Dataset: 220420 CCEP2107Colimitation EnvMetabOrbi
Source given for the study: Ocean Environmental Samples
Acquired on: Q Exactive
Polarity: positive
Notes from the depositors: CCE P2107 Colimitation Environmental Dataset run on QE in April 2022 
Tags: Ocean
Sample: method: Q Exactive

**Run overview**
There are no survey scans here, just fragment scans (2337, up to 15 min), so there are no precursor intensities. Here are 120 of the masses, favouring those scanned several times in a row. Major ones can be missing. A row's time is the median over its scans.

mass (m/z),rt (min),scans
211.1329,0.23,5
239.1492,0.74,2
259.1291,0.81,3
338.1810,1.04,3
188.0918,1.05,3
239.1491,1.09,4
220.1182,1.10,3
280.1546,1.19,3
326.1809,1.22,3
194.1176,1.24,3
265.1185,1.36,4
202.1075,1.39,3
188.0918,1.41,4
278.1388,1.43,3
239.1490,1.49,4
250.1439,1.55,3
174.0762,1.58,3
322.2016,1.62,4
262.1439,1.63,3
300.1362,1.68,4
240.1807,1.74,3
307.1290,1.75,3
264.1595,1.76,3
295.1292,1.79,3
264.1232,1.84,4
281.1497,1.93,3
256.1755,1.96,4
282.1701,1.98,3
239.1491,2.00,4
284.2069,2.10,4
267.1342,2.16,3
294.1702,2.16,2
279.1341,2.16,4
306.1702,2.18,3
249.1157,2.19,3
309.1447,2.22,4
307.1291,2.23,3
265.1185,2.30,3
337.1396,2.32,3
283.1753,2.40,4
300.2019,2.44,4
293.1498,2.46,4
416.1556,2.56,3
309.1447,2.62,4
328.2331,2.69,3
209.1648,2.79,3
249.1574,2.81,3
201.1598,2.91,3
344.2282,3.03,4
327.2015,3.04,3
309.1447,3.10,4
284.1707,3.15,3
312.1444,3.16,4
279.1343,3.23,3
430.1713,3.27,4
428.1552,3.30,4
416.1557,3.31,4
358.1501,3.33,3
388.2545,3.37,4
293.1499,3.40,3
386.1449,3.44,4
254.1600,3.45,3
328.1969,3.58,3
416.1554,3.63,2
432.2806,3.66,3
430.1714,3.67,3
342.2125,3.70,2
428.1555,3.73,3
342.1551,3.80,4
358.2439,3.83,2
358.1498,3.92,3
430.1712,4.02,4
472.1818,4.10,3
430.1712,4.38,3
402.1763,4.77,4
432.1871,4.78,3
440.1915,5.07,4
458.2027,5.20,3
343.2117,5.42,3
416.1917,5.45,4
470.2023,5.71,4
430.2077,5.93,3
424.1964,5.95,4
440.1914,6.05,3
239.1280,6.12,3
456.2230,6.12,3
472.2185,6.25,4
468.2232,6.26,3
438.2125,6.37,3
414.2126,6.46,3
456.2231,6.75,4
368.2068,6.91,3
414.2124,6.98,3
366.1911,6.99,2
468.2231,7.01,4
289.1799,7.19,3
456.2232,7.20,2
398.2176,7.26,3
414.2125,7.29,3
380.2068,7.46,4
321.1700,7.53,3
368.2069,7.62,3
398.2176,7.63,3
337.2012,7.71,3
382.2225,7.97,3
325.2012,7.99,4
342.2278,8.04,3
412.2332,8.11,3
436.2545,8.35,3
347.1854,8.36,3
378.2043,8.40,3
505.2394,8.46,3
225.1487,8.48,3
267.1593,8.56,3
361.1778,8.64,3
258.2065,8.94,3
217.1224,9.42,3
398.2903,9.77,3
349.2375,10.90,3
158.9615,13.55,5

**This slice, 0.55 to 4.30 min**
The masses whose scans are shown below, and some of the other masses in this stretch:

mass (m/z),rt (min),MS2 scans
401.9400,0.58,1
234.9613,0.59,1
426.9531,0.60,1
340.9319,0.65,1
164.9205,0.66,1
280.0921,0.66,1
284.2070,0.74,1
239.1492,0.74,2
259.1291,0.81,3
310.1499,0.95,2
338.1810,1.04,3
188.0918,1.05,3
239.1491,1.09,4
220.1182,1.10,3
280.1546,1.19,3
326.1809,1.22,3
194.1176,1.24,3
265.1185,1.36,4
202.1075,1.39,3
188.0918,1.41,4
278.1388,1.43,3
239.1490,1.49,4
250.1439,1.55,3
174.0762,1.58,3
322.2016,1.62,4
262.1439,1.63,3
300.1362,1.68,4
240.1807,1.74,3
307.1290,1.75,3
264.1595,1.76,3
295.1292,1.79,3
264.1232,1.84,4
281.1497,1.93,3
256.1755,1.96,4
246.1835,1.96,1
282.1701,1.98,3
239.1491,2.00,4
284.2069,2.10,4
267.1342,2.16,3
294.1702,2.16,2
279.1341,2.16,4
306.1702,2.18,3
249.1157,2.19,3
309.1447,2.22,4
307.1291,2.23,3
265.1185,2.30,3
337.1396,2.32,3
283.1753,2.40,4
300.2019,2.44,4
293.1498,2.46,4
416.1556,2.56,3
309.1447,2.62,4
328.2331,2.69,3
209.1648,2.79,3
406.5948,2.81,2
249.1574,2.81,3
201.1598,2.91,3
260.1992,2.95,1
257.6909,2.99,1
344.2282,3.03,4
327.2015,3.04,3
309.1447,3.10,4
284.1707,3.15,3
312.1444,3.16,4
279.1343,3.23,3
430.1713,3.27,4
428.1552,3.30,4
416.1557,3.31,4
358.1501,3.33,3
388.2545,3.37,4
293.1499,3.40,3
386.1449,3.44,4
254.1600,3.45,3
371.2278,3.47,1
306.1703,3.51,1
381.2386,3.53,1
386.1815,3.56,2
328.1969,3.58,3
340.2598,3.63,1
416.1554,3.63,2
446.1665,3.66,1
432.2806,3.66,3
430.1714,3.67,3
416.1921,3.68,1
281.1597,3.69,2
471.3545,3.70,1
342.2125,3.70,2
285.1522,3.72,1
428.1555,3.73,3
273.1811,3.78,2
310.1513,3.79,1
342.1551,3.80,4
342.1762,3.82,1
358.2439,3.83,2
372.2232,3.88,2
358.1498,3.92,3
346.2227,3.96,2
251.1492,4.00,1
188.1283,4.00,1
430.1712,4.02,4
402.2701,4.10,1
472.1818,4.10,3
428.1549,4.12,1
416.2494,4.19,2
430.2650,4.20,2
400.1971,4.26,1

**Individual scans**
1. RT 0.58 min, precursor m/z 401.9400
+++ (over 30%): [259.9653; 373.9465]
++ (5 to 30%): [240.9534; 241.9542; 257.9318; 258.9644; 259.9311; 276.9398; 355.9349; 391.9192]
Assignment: Likely inorganic or metal-containing ion. Estimated probability 0.80.

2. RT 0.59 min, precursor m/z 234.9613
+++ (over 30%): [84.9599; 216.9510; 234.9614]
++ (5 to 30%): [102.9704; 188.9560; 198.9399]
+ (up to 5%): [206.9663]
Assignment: Likely inorganic or metal-containing ion. Estimated probability 0.80.

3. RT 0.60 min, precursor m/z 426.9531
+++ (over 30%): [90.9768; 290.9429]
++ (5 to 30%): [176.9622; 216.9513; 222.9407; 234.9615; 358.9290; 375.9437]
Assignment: Likely inorganic or metal-containing ion. Estimated probability 0.80.

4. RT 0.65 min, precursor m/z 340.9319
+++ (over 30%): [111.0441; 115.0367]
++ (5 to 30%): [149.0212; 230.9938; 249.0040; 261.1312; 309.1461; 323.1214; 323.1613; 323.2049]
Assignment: Likely inorganic or metal-containing ion. A better scan would help confirm this. Estimated probability 0.78.

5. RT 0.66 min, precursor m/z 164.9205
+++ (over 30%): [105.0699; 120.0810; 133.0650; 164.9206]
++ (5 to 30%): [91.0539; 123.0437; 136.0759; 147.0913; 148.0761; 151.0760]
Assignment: No confident formula. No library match.

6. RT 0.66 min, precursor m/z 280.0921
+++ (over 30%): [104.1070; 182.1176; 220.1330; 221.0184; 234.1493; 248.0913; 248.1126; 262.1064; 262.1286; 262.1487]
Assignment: Composition C8H20NNaO6P+; not identified further. Another ion of the same compound would help confirm this.

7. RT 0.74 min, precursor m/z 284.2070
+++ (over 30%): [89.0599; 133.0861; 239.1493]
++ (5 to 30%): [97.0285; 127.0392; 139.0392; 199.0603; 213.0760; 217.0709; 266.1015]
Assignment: Ion C12H30NO6+, likely [M+NH4]+ of C12H26O6; structure open. Estimated probability 0.88.
Peak formulas, by exact mass: 89.0599: C4H9O2+ | 97.0285: C5H5O2+ | 127.0392: C6H7O3+ | 133.0861: C6H13O3+ | 239.1493: C10H23O6+

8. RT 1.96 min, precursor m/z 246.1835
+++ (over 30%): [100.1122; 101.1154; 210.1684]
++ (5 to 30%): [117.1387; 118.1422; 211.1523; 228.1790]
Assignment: Small ions: 100.1122 C6H14N+. No confident formula. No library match.

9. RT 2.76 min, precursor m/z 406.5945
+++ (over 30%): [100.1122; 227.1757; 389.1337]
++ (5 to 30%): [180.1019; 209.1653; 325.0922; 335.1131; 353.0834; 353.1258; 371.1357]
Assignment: Small ions: 100.1122 C6H14N+. No confident formula. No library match.

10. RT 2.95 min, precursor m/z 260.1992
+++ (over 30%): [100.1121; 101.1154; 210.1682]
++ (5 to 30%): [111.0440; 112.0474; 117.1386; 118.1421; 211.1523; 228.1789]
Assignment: Small ions: 100.1121 C6H14N+. No confident formula. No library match.

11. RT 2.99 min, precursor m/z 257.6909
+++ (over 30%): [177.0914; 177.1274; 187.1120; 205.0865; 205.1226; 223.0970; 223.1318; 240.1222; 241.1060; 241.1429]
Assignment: No confident formula. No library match.

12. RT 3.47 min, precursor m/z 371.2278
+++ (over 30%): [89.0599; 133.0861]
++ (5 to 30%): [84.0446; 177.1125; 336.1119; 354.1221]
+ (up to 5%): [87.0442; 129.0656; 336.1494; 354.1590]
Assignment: Tentatively Octaethylene glycol, OCCOCCOCCOCCOCCOCCOCCOCCO (C16H34O9, [M+H]+). Estimated probability 0.65.
Peak formulas, by exact mass: 87.0442: C4H7O2+ | 89.0599: C4H9O2+ | 133.0861: C6H13O3+ | 177.1125: C8H17O4+
Chance of each structure for C16H34O9 [M+H]+: Octaethylene glycol, OCCOCCOCCOCCOCCOCCOCCOCCO: 0.65 | other: 0.35

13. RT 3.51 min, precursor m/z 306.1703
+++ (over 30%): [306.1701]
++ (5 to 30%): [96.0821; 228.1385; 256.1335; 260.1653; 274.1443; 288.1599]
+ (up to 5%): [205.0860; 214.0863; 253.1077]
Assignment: Ion C17H24NO4+, likely [M+H]+ of C17H23NO4; structure open. Estimated probability 0.88.
Peak formulas, by exact mass: 205.0860: C12H13O3+ | 228.1385: C15H18NO+ | 256.1335: C16H18NO2+ | 260.1653: C16H22NO2+ | 274.1443: C16H20NO3+ | 288.1599: C17H22NO3+ | 306.1701: precursor

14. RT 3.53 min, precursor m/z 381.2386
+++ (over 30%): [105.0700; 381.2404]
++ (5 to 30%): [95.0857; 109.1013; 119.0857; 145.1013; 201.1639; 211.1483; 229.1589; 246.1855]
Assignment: Tentative composition C20H33N2O5+. Another ion of the same compound would help confirm this. Estimated probability 0.53.
Peak formulas, by exact mass: 95.0857: C7H11+ | 105.0700: C8H9+ | 109.1013: C8H13+ | 119.0857: C9H11+ | 145.1013: C11H13+ | 201.1639: C15H21+ | 229.1589: C16H21O+ | 246.1855: C16H24NO+ | 381.2404: precursor

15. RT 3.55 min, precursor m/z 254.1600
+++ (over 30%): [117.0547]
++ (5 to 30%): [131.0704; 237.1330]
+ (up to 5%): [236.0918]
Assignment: Tentatively methyl 2-[2-[2-(2-methoxyethoxy)ethoxy]ethoxy]acetate, COCCOCCOCCOCC(=O)OC or a related isomer (C10H20O6, [M+NH4]+). Estimated probability 0.52. Likely class: Carboxylic acids and derivatives.
Peak formulas, by exact mass: 117.0547: C5H9O3+ | 131.0704: C6H11O3+ | 237.1330: C10H21O6+
Chance of each structure for C10H20O6 [M+NH4]+: methyl 2-[2-[2-(2-methoxyethoxy)ethoxy]ethoxy]acetate, COCCOCCOCCOCC(=O)OC: 0.36 | 2-methoxyethyl 2-[2-(2-methoxyethoxy)ethoxy]acetate, COCCOCCOCC(=O)OCCOC: 0.04 | other: 0.60

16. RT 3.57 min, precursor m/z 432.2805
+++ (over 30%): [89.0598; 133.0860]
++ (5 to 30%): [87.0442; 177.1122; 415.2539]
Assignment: [M+NH4]+ of C18H38O10, probably Nonaethylene glycol, OCCOCCOCCOCCOCCOCCOCCOCCOCCO. Estimated probability 0.88.
Peak formulas, by exact mass: 87.0442: C4H7O2+ | 89.0598: C4H9O2+ (piece *CCOCCO) | 133.0860: C6H13O3+ (piece *CCOCCOCCO) | 177.1122: C8H17O4+ (piece *CCOCCOCCOCCO) | 415.2539: C18H39O10+
Chance of each structure for C18H38O10 [M+NH4]+: Nonaethylene glycol, OCCOCCOCCOCCOCCOCCOCCOCCOCCO: 0.88 | other: 0.12

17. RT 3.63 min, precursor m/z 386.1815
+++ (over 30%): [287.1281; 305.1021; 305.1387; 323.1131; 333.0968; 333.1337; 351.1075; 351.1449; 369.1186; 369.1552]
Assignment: Ion C18H28NO8+, likely [M+NH4]+ of C18H24O8; structure open. Estimated probability 0.99.
Peak formulas, by exact mass: 287.1281: C17H19O4+ | 305.1021: C16H17O6+ | 305.1387: C17H21O5+ | 323.1131: C16H19O7+ | 333.1337: C18H21O6+ | 351.1449: C18H23O7+ | 369.1552: C18H25O8+

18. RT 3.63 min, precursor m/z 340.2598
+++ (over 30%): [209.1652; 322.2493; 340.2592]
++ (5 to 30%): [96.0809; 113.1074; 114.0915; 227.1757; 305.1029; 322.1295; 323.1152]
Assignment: Tentatively O=C1CCCCCNC(=O)CCCCCNC(=O)CCCCCN1 (C18H33N3O3, [M+H]+). Estimated probability 0.67.
Peak formulas, by exact mass: 96.0809: C6H10N+ | 113.1074: C6H13N2+ | 114.0915: C6H12NO+ | 209.1652: C12H21N2O+ | 227.1757: C12H23N2O2+ | 322.2493: C18H32N3O2+ | 340.2592: precursor
Chance of each structure: O=C1CCCCCNC(=O)CCCCCNC(=O)CCCCCN1 as [M+H]+: 0.67 | 6-[6-(6-aminohexanoylamino)hexanoylamino]hexanoic acid, NCCCCCC(=O)NCCCCCC(=O)NCCCCCC(=O)O as [M+H-H2O]+: 0.03 | other: 0.30

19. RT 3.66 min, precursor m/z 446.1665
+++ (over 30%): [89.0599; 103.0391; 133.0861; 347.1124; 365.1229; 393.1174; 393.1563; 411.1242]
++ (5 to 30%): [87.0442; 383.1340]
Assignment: Ion C19H28NO11+, likely [M+NH4]+ of C19H24O11; structure open. Estimated probability 0.90.
Peak formulas, by exact mass: 87.0442: C4H7O2+ | 89.0599: C4H9O2+ | 103.0391: C4H7O3+ | 133.0861: C6H13O3+ | 347.1124: C18H19O7+ | 365.1229: C18H21O8+ | 383.1340: C18H23O9+ | 393.1174: C19H21O9+

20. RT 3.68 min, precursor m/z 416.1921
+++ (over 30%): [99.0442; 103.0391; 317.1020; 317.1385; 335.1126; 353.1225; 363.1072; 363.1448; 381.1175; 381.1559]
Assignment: Ion C19H30NO9+, likely [M+NH4]+ of C19H26O9; structure open. Estimated probability 0.97.
Peak formulas, by exact mass: 99.0442: C5H7O2+ | 103.0391: C4H7O3+ | 317.1020: C17H17O6+ | 317.1385: C18H21O5+ | 335.1126: C17H19O7+ | 353.1225: C17H21O8+ | 363.1448: C19H23O7+ | 381.1559: C19H25O8+

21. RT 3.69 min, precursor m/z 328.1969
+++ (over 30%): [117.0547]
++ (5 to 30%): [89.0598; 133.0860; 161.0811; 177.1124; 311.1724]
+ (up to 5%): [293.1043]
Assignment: Tentatively COC(=O)COCCOCCOCCOCCOCCO or a related isomer (C13H26O8, [M+NH4]+). Estimated probability 0.52.
Peak formulas, by exact mass: 89.0598: C4H9O2+ | 117.0547: C5H9O3+ | 133.0860: C6H13O3+ | 161.0811: C7H13O4+ | 177.1124: C8H17O4+
Chance of each structure for C13H26O8 [M+NH4]+: COC(=O)COCCOCCOCCOCCOCCO: 0.24 | other: 0.76

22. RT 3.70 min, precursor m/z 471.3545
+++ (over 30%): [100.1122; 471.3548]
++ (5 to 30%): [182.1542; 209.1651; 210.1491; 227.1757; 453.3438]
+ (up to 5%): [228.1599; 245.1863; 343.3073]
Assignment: Tentatively NCCCCCCNC(=O)CCCCC(=O)NCCCCCCNC(=O)CCCCC(=O)O or a related isomer (C24H46N4O5, [M+H]+). Estimated probability 0.52.
Peak formulas, by exact mass: 100.1122: C6H14N+ | 182.1542: C11H20NO+ | 209.1651: C12H21N2O+ | 210.1491: C12H20NO2+ | 227.1757: C12H23N2O2+ | 228.1599: C12H22NO3+ | 245.1863: C12H25N2O3+ | 343.3073: C18H39N4O2+ | 453.3438: C24H45N4O4+ | 471.3548: precursor
Chance of each structure for C24H46N4O5 [M+H]+: NCCCCCCNC(=O)CCCCC(=O)NCCCCCCNC(=O)CCCCC(=O)O: 0.40 | other: 0.60

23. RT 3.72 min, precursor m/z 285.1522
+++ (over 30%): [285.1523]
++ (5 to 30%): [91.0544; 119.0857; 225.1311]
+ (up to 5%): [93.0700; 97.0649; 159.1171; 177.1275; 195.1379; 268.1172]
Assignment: Tentative composition C15H25O3S+. Estimated probability 0.85.
Peak formulas, by exact mass: 91.0544: C7H7+ | 93.0700: C7H9+ | 97.0649: C6H9O+ | 119.0857: C9H11+ | 159.1171: C12H15+ | 177.1275: C12H17O+ | 195.1379: C12H19O2+ | 225.1311: C13H21OS+ | 285.1523: precursor

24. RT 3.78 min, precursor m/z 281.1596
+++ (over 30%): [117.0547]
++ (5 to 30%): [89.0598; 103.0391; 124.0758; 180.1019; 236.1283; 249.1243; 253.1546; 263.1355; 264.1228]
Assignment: Small ions: 124.0758 C7H10NO+, 117.0547 C5H9O3+, 103.0391 C4H7O3+, 89.0598 C4H9O2+. Candidate ion formulas, none certain: C12H25O7+, score 0.26. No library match.

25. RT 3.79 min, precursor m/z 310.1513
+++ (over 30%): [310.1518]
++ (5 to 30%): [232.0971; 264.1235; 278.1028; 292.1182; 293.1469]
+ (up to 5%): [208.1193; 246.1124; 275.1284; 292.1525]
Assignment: No confident formula. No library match.

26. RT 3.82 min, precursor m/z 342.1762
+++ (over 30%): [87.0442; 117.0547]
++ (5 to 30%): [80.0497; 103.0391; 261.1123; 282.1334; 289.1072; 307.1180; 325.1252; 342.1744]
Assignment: Tentatively COC(=O)COCCOCCOCCOCCOCC(=O)O or a related isomer (C13H24O9, [M+NH4]+). Estimated probability 0.50. Likely class: Carboxylic acids and derivatives.
Peak formulas, by exact mass: 87.0442: C4H7O2+ | 103.0391: C4H7O3+ | 117.0547: C5H9O3+ | 342.1744: precursor
Chance of each structure for C13H24O9 [M+NH4]+: COC(=O)COCCOCCOCCOCCOCC(=O)O: 0.24 | other: 0.76

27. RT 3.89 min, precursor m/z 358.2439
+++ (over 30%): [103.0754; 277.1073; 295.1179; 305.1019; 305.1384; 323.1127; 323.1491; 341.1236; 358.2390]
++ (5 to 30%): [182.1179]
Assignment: Composition C15H36NO8+; not identified further. Some main peaks are unassigned, so the spectrum may be mixed.

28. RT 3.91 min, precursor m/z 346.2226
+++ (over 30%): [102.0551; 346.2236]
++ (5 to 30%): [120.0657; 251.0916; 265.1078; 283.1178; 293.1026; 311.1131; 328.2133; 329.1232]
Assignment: Ion C17H32NO6+, likely [M+H]+ of C17H31NO6; structure open.

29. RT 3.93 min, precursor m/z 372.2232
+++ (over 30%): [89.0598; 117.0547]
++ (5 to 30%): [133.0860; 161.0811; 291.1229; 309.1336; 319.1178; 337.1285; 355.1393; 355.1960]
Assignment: Tentatively COC(=O)COCCOCCOCCOCCOCCOCCO or a related isomer (C15H30O9, [M+NH4]+). Estimated probability 0.52.
Peak formulas, by exact mass: 89.0598: C4H9O2+ | 117.0547: C5H9O3+ | 133.0860: C6H13O3+ | 161.0811: C7H13O4+ | 355.1960: C15H31O9+
Chance of each structure for C15H30O9 [M+NH4]+: COC(=O)COCCOCCOCCOCCOCCOCCO: 0.17 | O=C(O)CCOCCOCCOCCOCCOCCOCCO: 0.04 | other: 0.79

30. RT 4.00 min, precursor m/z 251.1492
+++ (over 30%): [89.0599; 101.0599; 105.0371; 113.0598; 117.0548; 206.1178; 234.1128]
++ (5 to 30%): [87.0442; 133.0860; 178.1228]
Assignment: Ion C11H23O6+, likely [M+H]+ of C11H22O6; structure open. Estimated probability 0.98.
Peak formulas, by exact mass: 87.0442: C4H7O2+ | 89.0599: C4H9O2+ | 101.0599: C5H9O2+ | 113.0598: C6H9O2+ | 117.0548: C5H9O3+ | 133.0860: C6H13O3+

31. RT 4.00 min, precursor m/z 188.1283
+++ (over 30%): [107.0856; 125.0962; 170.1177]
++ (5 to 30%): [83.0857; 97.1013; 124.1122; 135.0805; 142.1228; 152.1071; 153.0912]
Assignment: Tentatively 9-amino-9-oxononanoic acid, NC(=O)CCCCCCCC(=O)O (C9H17NO3, [M+H]+). Estimated probability 0.53.
Peak formulas, by exact mass: 83.0857: C6H11+ | 97.1013: C7H13+ | 107.0856: C8H11+ | 124.1122: C8H14N+ | 125.0962: C8H13O+ | 135.0805: C9H11O+ | 142.1228: C8H16NO+ | 152.1071: C9H14NO+ | 153.0912: C9H13O2+ | 170.1177: C9H16NO2+
Chance of each structure for C9H17NO3 [M+H]+: 9-amino-9-oxononanoic acid, NC(=O)CCCCCCCC(=O)O: 0.53 | 8-amino-7-oxononanoic acid, CC(N)C(=O)CCCCCC(=O)O: 0.07 | 8-amino-2-methyl-8-oxooctanoic acid, CC(CCCCCC(N)=O)C(=O)O: 0.05 | other: 0.35

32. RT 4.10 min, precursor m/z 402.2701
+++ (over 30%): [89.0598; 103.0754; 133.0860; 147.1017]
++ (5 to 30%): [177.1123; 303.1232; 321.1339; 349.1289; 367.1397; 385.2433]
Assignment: Tentatively COCCOCCOCCOCCOCCOCCOCCOCCO or a related isomer (C17H36O9, [M+NH4]+). Estimated probability 0.52.
Peak formulas, by exact mass: 89.0598: C4H9O2+ | 103.0754: C5H11O2+ | 133.0860: C6H13O3+ | 147.1017: C7H15O3+ | 177.1123: C8H17O4+ | 385.2433: C17H37O9+
Chance of each structure for C17H36O9 [M+NH4]+: COCCOCCOCCOCCOCCOCCOCCOCCO: 0.35 | other: 0.65

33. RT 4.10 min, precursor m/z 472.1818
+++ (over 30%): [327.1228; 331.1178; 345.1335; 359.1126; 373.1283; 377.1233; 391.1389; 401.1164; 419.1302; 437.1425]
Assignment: Composition C21H30NO11+; not identified further. Estimated probability 1.00.
Peak formulas, by exact mass: 327.1228: C19H19O5+ | 331.1178: C18H19O6+ | 345.1335: C19H21O6+ | 359.1126: C19H19O7+ | 373.1283: C20H21O7+ | 377.1233: C19H21O8+ | 391.1389: C20H23O8+

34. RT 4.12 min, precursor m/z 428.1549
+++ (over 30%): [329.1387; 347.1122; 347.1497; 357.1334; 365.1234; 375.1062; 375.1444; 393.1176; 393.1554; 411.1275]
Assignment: Ion C19H26NO10+, likely [M+NH4]+ of C19H22O10; structure open. Estimated probability 0.90.
Peak formulas, by exact mass: 347.1122: C18H19O7+ | 365.1234: C18H21O8+ | 393.1176: C19H21O9+

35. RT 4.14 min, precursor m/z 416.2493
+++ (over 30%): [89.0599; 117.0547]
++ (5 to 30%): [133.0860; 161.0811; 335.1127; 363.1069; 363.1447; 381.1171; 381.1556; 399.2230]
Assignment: Tentatively COC(=O)COCCOCCOCCOCCOCCOCCOCCO or a related isomer (C17H34O10, [M+NH4]+). Estimated probability 0.52. Likely class: Carboxylic acids and derivatives.
Peak formulas, by exact mass: 89.0599: C4H9O2+ | 117.0547: C5H9O3+ | 133.0860: C6H13O3+ | 161.0811: C7H13O4+ | 399.2230: C17H35O10+
Chance of each structure for C17H34O10 [M+NH4]+: COC(=O)COCCOCCOCCOCCOCCOCCOCCO: 0.38 | other: 0.62

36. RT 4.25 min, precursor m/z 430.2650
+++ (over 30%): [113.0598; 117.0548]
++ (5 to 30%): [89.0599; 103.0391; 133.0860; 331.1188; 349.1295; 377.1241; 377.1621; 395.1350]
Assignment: Ion C18H40NO10+, likely [M+NH4]+ of C18H36O10; structure open. Estimated probability 0.90.
Peak formulas, by exact mass: 89.0599: C4H9O2+ | 103.0391: C4H7O3+ | 113.0598: C6H9O2+ | 117.0548: C5H9O3+ | 133.0860: C6H13O3+

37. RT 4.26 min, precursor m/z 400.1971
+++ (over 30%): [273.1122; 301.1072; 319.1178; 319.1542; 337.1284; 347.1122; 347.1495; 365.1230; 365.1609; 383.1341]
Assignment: Ion C19H30NO8+, likely [M+NH4]+ of C19H26O8; structure open. Estimated probability 0.95.
Peak formulas, by exact mass: 273.1122: C16H17O4+ | 301.1072: C17H17O5+ | 319.1178: C17H19O6+ | 319.1542: C18H23O5+ | 337.1284: C17H21O7+ | 347.1495: C19H23O6+ | 365.1609: C19H25O7+

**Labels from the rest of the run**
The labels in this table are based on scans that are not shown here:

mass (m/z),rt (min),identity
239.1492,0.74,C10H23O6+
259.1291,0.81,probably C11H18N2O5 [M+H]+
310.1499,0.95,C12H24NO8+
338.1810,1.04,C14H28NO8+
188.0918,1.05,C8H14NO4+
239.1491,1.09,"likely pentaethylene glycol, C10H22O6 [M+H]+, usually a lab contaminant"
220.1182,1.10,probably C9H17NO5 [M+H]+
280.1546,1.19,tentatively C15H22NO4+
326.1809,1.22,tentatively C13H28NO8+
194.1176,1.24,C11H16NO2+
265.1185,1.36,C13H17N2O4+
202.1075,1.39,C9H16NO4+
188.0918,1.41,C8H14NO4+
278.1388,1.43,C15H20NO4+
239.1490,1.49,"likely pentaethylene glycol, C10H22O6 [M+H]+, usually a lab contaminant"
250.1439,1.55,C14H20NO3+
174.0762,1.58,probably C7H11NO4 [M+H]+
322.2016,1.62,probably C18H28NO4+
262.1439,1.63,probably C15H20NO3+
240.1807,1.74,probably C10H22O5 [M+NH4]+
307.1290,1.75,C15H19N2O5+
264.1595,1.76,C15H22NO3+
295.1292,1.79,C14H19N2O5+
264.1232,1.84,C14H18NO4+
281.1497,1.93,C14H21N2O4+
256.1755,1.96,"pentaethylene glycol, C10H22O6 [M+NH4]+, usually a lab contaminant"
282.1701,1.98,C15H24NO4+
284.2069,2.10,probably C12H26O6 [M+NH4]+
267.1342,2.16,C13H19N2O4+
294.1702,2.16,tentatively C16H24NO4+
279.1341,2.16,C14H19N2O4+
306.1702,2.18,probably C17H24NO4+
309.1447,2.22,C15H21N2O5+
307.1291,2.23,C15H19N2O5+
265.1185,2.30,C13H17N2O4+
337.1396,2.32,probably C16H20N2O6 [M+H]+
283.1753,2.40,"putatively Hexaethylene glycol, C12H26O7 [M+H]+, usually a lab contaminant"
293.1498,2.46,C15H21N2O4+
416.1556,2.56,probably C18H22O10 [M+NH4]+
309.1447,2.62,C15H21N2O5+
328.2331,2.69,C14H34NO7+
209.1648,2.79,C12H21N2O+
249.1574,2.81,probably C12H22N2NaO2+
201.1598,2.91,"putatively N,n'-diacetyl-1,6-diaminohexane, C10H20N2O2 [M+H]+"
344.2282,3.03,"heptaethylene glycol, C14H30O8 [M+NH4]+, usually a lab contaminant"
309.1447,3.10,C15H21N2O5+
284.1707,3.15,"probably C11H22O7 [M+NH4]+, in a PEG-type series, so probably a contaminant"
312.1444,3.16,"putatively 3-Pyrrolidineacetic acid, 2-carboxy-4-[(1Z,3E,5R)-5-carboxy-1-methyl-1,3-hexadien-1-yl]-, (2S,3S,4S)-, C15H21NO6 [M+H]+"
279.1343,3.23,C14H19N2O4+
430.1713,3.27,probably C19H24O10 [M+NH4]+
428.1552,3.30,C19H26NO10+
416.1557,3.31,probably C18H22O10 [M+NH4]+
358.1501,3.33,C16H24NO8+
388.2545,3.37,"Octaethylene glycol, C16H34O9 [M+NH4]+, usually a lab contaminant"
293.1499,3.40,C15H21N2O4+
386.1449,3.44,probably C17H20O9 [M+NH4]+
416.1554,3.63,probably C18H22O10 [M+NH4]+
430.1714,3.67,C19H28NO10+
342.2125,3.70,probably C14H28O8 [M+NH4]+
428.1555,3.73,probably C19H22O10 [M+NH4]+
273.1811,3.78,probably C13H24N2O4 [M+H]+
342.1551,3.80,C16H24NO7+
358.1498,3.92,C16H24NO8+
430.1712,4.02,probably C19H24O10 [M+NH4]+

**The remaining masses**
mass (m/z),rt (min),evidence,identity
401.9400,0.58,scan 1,probably an inorganic or metal-containing ion
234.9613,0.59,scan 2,probably an inorganic or metal-containing ion
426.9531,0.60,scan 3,probably an inorganic or metal-containing ion
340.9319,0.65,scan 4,probably an inorganic or metal-containing ion
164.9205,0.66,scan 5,unassigned
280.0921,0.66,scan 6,probably C8H20NNaO6P+
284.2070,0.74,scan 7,probably C12H26O6 [M+NH4]+
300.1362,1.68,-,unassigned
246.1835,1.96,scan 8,unassigned
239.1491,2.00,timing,"probably [M+H]+ of the molecule that gives 256.1755 (pentaethylene glycol), usually a lab contaminant"
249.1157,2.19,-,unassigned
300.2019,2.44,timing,"probably [M+NH4]+ of the molecule that gives 283.1753 (putatively Hexaethylene glycol), usually a lab contaminant"
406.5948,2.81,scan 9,unassigned
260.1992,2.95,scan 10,unassigned
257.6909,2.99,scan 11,unassigned
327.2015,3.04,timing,"probably [M+H]+ of the molecule that gives 344.2282 (heptaethylene glycol), usually a lab contaminant"
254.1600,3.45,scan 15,"tentatively methyl 2-[2-[2-(2-methoxyethoxy)ethoxy]ethoxy]acetate or an isomer, C10H20O6 [M+NH4]+, usually a lab contaminant"
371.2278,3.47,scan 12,"tentatively Octaethylene glycol, C16H34O9 [M+H]+, usually a lab contaminant"
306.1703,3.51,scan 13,probably C17H23NO4 [M+H]+
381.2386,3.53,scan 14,tentatively C20H33N2O5+
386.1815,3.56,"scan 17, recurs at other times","probably C18H24O8 [M+NH4]+ (perhaps background, or a peak's tail)"
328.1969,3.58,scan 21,"tentatively COC(=O)COCCOCCOCCOCCOCCO or an isomer, C13H26O8 [M+NH4]+, usually a lab contaminant"
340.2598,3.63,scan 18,"tentatively O=C1CCCCCNC(=O)CCCCCNC(=O)CCCCCN1, C18H33N3O3 [M+H]+, usually a lab contaminant"
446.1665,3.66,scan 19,probably C19H24O11 [M+NH4]+
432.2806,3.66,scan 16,"likely Nonaethylene glycol, C18H38O10 [M+NH4]+, usually a lab contaminant"
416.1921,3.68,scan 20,probably C19H26O9 [M+NH4]+
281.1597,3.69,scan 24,unassigned
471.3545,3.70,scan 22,"tentatively NCCCCCCNC(=O)CCCCC(=O)NCCCCCCNC(=O)CCCCC(=O)O or an isomer, C24H46N4O5 [M+H]+, usually a lab contaminant"
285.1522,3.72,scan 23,tentatively C15H25O3S+
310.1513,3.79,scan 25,unassigned
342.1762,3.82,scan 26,"tentatively COC(=O)COCCOCCOCCOCCOCC(=O)O or an isomer, C13H24O9 [M+NH4]+, usually a lab contaminant"
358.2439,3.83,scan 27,probably C15H36NO8+ (the spectrum may be mixed)
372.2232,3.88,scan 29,"tentatively COC(=O)COCCOCCOCCOCCOCCOCCO or an isomer, C15H30O9 [M+NH4]+, usually a lab contaminant"
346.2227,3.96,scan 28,probably C17H31NO6 [M+H]+
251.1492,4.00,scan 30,probably C11H22O6 [M+H]+
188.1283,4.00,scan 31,"tentatively 9-amino-9-oxononanoic acid, C9H17NO3 [M+H]+"
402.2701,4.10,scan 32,"tentatively COCCOCCOCCOCCOCCOCCOCCOCCO or an isomer, C17H36O9 [M+NH4]+, usually a lab contaminant"
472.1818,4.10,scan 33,C21H30NO11+
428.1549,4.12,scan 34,probably C19H22O10 [M+NH4]+
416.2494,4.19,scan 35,"tentatively COC(=O)COCCOCCOCCOCCOCCOCCOCCO or an isomer, C17H34O10 [M+NH4]+, usually a lab contaminant"
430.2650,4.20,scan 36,probably C18H36O10 [M+NH4]+
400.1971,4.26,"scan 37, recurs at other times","probably C19H26O8 [M+NH4]+ (perhaps background, or a peak's tail)"

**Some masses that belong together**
- At 1.96 min, 2 masses probably come from one molecule, pentaethylene glycol (C10H22O6), usually a lab contaminant: 256.1755 [M+NH4]+ and 239.1491 [M+H]+.
- At 2.40 min, 2 masses probably come from one molecule, putatively Hexaethylene glycol (C12H26O7), usually a lab contaminant: 283.1753 [M+H]+ and 300.2019 [M+NH4]+.
- At 3.03 min, 2 masses probably come from one molecule, heptaethylene glycol (C14H30O8), usually a lab contaminant: 344.2282 [M+NH4]+ and 327.2015 [M+H]+.